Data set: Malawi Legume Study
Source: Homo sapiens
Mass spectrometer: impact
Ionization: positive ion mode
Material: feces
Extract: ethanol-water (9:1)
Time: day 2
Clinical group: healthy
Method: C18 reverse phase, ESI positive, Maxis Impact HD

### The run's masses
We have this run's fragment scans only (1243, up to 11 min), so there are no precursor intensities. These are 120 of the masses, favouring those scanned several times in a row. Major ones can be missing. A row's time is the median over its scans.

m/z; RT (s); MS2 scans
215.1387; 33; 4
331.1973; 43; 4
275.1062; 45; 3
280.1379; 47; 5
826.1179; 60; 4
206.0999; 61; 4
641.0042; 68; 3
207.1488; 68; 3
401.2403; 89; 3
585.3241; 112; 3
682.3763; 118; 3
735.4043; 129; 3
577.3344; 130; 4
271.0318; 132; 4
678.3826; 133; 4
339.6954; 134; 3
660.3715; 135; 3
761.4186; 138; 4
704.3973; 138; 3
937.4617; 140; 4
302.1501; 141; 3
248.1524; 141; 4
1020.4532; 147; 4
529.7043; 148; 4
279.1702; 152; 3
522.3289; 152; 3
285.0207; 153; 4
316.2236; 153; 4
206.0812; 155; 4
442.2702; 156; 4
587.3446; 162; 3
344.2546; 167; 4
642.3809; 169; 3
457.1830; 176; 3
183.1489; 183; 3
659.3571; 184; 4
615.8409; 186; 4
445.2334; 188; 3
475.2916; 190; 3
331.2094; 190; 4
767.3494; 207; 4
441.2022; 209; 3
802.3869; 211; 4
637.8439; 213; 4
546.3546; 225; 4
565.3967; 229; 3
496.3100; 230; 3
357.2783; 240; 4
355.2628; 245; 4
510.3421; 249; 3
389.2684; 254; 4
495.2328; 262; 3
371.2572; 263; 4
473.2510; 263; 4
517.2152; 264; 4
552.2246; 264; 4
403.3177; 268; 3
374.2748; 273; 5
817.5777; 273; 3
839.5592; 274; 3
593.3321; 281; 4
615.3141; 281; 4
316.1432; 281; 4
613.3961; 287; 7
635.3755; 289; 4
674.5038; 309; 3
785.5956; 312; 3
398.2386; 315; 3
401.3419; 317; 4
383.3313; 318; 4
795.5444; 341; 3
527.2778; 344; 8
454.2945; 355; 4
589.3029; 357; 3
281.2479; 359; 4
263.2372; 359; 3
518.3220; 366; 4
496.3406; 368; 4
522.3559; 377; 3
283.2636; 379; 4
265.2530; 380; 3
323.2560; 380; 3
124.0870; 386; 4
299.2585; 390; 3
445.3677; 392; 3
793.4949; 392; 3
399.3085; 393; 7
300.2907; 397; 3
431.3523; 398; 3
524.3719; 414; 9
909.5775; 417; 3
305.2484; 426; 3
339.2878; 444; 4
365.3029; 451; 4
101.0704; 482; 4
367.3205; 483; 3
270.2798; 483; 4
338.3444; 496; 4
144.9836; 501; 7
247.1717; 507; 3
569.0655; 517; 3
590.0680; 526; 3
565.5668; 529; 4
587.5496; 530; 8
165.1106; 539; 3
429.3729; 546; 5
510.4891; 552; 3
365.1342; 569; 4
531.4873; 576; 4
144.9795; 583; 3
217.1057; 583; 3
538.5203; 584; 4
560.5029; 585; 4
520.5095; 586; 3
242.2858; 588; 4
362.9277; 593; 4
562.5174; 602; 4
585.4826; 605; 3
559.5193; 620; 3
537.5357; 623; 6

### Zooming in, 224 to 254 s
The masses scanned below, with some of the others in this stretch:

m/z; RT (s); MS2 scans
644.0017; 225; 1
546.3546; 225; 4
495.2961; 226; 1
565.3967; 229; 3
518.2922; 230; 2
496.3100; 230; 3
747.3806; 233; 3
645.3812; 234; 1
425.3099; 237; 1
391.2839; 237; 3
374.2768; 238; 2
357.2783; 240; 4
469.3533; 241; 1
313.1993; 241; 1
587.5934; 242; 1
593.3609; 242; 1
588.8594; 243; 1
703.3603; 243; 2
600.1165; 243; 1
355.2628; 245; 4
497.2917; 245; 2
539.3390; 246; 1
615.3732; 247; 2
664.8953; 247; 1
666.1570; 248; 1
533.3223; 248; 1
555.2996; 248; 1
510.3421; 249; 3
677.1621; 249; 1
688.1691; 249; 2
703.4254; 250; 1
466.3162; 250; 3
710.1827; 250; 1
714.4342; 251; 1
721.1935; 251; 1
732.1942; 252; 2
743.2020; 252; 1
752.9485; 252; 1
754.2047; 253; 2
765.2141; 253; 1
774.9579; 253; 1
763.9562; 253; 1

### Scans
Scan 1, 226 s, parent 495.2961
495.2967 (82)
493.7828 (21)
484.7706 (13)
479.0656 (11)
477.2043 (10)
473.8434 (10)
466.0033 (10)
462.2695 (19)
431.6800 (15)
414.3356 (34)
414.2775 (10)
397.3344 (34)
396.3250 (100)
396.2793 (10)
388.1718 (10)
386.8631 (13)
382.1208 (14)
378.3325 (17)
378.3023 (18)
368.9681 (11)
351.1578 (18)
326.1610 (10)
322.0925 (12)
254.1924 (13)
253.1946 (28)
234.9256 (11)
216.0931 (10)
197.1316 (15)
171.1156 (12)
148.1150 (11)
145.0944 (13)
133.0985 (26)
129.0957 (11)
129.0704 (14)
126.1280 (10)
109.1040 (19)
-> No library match. No confident formula. Small ions: 129.0704 C10H9+, 126.1280 C8H16N+.

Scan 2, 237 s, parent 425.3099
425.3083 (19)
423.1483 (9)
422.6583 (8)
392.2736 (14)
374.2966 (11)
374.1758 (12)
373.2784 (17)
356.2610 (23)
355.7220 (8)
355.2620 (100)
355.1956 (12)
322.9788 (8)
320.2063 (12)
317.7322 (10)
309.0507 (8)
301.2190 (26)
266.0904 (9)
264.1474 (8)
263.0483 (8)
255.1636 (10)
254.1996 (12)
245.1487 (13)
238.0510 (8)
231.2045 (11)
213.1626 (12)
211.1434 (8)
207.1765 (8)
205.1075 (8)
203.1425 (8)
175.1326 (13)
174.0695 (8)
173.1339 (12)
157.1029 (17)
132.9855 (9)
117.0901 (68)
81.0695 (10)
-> Best ion formula, uncertain: C21H45O8+. Much of the strong signal is not assigned to this ion.

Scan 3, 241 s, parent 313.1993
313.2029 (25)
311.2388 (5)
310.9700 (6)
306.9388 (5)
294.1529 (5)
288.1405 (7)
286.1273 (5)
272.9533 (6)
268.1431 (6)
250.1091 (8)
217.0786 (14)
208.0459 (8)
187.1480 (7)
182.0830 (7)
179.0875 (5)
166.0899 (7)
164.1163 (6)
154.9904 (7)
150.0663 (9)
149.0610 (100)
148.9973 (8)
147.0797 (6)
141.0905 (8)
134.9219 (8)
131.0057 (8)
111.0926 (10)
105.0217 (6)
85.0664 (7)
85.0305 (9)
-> Best ion formula, uncertain: C17H29O5+. A better scan would help confirm this.

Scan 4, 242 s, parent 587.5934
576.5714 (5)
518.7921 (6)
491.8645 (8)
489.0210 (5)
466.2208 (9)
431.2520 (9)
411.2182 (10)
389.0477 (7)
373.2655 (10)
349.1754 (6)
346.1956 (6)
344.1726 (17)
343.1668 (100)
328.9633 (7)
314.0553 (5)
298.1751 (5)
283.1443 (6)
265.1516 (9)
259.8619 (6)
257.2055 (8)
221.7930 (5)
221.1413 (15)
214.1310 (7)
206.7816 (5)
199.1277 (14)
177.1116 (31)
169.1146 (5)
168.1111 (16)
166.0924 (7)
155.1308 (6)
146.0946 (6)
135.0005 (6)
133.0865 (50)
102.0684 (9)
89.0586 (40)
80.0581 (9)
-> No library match. No confident formula. Small ions: 133.0865 C6H13O3+, 89.0586 C4H9O2+. Often a marker: 133.0865 (polyethylene glycol unit), 89.0586 (polyethylene glycol unit); isomers are possible.

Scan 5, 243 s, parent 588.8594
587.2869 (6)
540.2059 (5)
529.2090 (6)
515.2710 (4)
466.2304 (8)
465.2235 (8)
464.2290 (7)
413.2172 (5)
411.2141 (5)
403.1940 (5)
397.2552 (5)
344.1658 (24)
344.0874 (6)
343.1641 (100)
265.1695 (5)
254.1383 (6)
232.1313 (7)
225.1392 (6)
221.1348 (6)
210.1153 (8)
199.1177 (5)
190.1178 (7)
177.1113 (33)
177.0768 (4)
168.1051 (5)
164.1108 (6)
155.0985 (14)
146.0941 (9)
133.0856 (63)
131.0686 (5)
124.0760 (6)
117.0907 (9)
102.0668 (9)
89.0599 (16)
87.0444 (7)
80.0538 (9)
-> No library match. No confident formula. Small ions: 124.0760 C7H10NO+, 89.0599 C4H9O2+, 87.0444 C4H7O2+. Often a marker: 89.0599 (polyethylene glycol unit); isomers are possible.

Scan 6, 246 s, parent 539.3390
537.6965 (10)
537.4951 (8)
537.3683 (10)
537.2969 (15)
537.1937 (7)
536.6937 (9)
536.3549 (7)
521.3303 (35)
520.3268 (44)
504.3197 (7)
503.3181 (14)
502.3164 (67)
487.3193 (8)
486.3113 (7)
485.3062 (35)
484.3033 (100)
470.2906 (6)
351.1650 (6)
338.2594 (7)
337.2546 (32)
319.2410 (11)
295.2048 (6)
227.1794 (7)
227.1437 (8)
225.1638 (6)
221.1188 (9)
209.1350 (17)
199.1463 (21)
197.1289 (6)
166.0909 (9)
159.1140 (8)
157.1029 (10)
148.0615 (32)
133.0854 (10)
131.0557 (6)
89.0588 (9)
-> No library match. No confident formula. Small ions: 89.0588 C4H9O2+.

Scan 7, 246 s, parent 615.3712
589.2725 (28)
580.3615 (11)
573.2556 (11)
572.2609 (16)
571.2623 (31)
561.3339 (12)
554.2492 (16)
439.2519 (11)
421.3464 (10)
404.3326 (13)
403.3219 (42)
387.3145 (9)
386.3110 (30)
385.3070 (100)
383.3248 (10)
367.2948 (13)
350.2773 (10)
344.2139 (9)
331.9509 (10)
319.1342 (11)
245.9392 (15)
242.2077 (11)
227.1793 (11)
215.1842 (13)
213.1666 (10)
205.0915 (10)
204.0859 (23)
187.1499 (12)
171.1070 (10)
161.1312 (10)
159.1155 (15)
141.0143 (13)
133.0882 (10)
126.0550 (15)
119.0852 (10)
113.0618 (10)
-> Ion C32H55O11+, likely [M+H]+ of C32H54O11; structure open.

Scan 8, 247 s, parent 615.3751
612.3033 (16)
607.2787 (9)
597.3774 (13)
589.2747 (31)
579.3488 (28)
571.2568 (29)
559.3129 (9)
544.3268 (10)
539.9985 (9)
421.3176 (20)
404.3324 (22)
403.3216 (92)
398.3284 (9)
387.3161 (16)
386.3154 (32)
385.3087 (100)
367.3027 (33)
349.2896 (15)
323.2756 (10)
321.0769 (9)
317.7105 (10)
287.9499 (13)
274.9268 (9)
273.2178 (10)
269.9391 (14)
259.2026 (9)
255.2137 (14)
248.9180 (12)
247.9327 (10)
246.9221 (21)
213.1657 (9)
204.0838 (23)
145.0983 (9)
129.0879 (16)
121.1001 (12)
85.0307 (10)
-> Ion C32H55O11+, likely [M+H]+ of C32H54O11; structure open.

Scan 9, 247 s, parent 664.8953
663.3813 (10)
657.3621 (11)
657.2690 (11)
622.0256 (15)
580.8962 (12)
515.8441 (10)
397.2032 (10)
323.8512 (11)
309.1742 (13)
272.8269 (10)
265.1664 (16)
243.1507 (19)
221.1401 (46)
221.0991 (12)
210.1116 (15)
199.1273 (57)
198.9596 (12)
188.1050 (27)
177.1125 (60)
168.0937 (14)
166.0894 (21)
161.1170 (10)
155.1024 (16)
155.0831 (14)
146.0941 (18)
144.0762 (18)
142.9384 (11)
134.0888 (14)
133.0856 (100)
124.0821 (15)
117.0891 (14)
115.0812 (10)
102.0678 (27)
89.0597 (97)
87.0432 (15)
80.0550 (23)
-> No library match. No confident formula. Small ions: 144.0762 C5H10N3O2+, 89.0597 C4H9O2+, 87.0432 C4H7O2+. Often a marker: 89.0597 (polyethylene glycol unit); isomers are possible.

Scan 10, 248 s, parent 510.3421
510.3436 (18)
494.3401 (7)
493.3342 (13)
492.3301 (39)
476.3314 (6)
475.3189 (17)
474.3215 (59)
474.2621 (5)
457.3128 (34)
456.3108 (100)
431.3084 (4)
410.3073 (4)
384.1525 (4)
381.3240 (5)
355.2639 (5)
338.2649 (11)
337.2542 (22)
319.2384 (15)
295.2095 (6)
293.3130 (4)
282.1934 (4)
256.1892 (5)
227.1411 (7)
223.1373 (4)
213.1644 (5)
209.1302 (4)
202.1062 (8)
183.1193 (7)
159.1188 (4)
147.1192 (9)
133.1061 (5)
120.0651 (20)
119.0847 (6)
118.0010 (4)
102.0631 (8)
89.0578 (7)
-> Ion C28H48NO7+, likely [M+H]+ of C28H47NO7; structure open. Likely class: Steroids and steroid derivatives. A better scan would help confirm this.
Peak assignments: 510.3436 C28H48NO7+ (precursor) | 492.3301 C28H46NO6+ loss of H2O | 474.3215 C28H44NO5+ loss of 2 H2O | 456.3108 C28H42NO4+ loss of 3 H2O | 295.2095 C14H31O6+ | 256.1892 C14H26NO3+ | 227.1411 C16H19O+ | 213.1644 C16H21+ | 202.1062 C9H16NO4+ | 120.0651 C4H10NO3+ | 119.0847 C9H11+
Chance of each structure for C28H47NO7 [M+H]+: 0.10 CC(CCC(=O)NC(CCO)C(=O)O)C1CCC2C3C(O)CC4CC(O)CCC4(C)C3CC(O)C12C (in silico) | 0.03 Thr-CA, CC(O)C(NC(=O)CCC(C)C1CCC2C3C(O)CC4CC(O)CCC4(C)C3CC(O)C12C)C(=O)O | 0.87 not listed

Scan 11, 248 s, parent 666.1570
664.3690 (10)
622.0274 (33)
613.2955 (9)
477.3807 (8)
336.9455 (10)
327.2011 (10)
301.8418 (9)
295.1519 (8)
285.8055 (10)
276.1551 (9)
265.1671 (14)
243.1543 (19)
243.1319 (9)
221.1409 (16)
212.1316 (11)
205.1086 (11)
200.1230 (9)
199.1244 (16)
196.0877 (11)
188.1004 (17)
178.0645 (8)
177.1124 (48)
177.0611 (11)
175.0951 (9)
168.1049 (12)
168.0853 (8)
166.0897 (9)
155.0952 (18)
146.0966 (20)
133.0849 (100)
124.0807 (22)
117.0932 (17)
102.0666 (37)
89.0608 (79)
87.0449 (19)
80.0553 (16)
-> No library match. No confident formula. Small ions: 146.0966 C10H12N+, 87.0449 C4H7O2+.

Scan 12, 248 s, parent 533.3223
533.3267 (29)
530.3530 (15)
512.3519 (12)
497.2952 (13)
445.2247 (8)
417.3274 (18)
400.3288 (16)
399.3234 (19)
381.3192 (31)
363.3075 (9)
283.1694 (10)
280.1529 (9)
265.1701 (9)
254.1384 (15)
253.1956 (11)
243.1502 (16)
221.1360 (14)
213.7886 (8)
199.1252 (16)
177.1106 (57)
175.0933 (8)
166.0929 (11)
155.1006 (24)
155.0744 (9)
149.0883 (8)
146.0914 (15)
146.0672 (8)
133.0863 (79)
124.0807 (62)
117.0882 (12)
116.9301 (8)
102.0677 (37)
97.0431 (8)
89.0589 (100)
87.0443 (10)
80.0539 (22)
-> Best ion formula, uncertain: C27H50O8P+. A better scan would help confirm this.

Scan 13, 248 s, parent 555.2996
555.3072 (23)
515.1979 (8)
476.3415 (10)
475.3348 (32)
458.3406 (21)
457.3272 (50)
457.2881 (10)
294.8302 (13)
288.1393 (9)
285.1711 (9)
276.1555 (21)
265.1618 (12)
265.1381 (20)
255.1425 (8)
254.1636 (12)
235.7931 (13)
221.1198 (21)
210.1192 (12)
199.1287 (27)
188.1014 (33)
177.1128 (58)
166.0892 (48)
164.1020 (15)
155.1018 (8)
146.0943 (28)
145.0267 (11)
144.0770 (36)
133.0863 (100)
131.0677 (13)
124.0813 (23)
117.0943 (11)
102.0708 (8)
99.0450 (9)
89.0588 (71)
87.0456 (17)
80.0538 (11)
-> Best ion formula, uncertain: C27H48NaO8S+. A better scan would help confirm this.
Peak assignments: 457.3272 C27H46NaO4+ loss of H2O4S | 265.1618 C16H25OS+ | 255.1425 C10H23O7+ | 221.1198 C10H21O3S+ | 145.0267 C7H6NaO2+

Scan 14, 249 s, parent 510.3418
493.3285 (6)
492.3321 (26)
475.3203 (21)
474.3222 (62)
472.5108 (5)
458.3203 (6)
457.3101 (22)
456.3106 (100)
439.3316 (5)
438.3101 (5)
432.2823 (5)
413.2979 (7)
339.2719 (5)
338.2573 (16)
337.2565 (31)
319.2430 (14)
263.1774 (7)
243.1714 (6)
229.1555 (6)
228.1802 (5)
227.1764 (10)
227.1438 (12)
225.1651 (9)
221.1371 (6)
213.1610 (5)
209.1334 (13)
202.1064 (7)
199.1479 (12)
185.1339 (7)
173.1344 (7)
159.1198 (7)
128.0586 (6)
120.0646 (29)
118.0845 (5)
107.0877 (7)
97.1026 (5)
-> Ion C28H48NO7+, likely [M+H]+ of C28H47NO7; structure open. Likely class: Steroids and steroid derivatives. A better scan would help confirm this.
Peak assignments: 492.3321 C28H46NO6+ loss of H2O | 474.3222 C28H44NO5+ loss of 2 H2O | 456.3106 C28H42NO4+ loss of 3 H2O | 337.2565 C17H37O6+ | 263.1774 C20H23+ | 227.1438 C16H19O+ | 202.1064 C9H16NO4+ | 199.1479 C15H19+ | 120.0646 C4H10NO3+
Chance of each structure for C28H47NO7 [M+H]+: 0.10 CC(CCC(=O)NC(CCO)C(=O)O)C1CCC2C3C(O)CC4CC(O)CCC4(C)C3CC(O)C12C (in silico) | 0.03 Thr-CA, CC(O)C(NC(=O)CCC(C)C1CCC2C3C(O)CC4CC(O)CCC4(C)C3CC(O)C12C)C(=O)O | 0.87 not listed

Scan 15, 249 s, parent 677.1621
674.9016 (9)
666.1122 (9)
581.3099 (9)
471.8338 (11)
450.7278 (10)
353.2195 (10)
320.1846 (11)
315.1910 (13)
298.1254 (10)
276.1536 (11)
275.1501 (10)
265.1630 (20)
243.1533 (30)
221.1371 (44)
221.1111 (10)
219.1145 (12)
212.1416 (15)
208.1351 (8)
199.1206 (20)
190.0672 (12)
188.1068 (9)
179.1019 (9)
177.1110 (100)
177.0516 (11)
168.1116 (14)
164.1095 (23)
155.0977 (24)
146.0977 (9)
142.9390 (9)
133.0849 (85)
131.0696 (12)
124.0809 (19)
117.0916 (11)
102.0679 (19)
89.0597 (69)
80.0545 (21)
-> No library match. No confident formula. Small ions: 117.0916 C6H13O2+, 89.0597 C4H9O2+. Often a marker: 89.0597 (polyethylene glycol unit); isomers are possible.

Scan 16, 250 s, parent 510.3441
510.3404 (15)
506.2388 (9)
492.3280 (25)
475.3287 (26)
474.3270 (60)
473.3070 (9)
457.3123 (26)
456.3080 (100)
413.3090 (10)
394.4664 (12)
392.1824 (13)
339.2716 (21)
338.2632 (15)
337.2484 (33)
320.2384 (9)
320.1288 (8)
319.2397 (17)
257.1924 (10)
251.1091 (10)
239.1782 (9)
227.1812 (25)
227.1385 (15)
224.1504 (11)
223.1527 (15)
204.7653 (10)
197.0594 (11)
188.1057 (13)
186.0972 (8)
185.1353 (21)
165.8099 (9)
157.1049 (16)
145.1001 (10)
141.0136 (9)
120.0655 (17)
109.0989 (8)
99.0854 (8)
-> The ion is C28H48NO7+.

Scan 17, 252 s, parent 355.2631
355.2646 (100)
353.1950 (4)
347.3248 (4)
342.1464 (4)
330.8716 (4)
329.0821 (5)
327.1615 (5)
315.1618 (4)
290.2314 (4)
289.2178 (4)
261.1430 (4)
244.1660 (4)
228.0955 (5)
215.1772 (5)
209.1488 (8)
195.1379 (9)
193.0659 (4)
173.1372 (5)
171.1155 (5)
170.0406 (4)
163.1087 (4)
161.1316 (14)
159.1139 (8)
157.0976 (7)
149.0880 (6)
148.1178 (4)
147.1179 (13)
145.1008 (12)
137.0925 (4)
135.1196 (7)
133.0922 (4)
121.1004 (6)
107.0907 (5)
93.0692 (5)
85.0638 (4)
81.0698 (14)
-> The ion is C24H35O2+.

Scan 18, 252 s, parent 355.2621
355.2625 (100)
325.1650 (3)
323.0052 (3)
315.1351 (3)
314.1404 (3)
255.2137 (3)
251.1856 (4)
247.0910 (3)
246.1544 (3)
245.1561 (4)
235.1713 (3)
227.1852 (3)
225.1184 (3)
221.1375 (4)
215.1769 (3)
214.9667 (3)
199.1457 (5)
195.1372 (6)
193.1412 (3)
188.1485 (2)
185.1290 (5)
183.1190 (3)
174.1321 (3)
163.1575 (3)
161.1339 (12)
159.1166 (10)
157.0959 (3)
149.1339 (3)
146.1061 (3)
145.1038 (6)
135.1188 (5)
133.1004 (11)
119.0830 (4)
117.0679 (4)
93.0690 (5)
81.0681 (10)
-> Best ion formula, uncertain: C24H35O2+.

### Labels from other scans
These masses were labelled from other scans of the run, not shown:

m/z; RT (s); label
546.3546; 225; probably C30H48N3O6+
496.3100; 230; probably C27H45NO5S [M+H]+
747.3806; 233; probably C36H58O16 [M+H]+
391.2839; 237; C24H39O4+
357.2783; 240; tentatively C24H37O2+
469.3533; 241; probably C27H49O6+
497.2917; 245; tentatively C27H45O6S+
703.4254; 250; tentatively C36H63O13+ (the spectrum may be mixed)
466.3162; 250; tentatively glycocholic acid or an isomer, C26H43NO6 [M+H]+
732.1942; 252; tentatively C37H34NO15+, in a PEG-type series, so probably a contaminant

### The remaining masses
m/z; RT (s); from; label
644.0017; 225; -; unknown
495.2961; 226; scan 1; unknown
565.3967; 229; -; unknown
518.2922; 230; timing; probably [M+Na]+ of the molecule that gives 496.3100 (C27H45NO5S)
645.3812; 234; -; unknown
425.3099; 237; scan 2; tentatively C21H45O8+ (the spectrum may be mixed)
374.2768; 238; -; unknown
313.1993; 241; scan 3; tentatively C17H29O5+
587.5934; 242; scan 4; unknown
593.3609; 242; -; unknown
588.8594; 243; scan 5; unknown
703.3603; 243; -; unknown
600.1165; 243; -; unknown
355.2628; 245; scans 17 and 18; probably C24H35O2+
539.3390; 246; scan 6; unknown
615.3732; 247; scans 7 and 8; probably C32H54O11 [M+H]+
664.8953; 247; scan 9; unknown
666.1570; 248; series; probably a PEG-type polymer or detergent, in a series with steps of C2H4O
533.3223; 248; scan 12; tentatively C27H50O8P+
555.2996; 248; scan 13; tentatively C27H48NaO8S+
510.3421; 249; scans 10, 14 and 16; probably C28H47NO7 [M+H]+
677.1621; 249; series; probably a PEG-type polymer or detergent, in a series with steps of C2H4O
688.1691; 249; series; probably a PEG-type polymer or detergent, in a series with steps of C2H4O
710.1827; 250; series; probably a PEG-type polymer or detergent, in a series with steps of C2H4O
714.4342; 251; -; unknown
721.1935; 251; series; probably a PEG-type polymer or detergent, in a series with steps of C2H4O
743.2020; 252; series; probably a PEG-type polymer or detergent, in a series with steps of C2H4O
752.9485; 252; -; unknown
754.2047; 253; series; probably a PEG-type polymer or detergent, in a series with steps of C2H4O
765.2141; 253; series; probably a PEG-type polymer or detergent, in a series with steps of C2H4O
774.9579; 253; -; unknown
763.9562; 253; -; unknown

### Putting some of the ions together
- At 230 s, 2 masses probably come from one molecule, C27H45NO5S: 496.3100 [M+H]+ and 518.2922 [M+Na]+.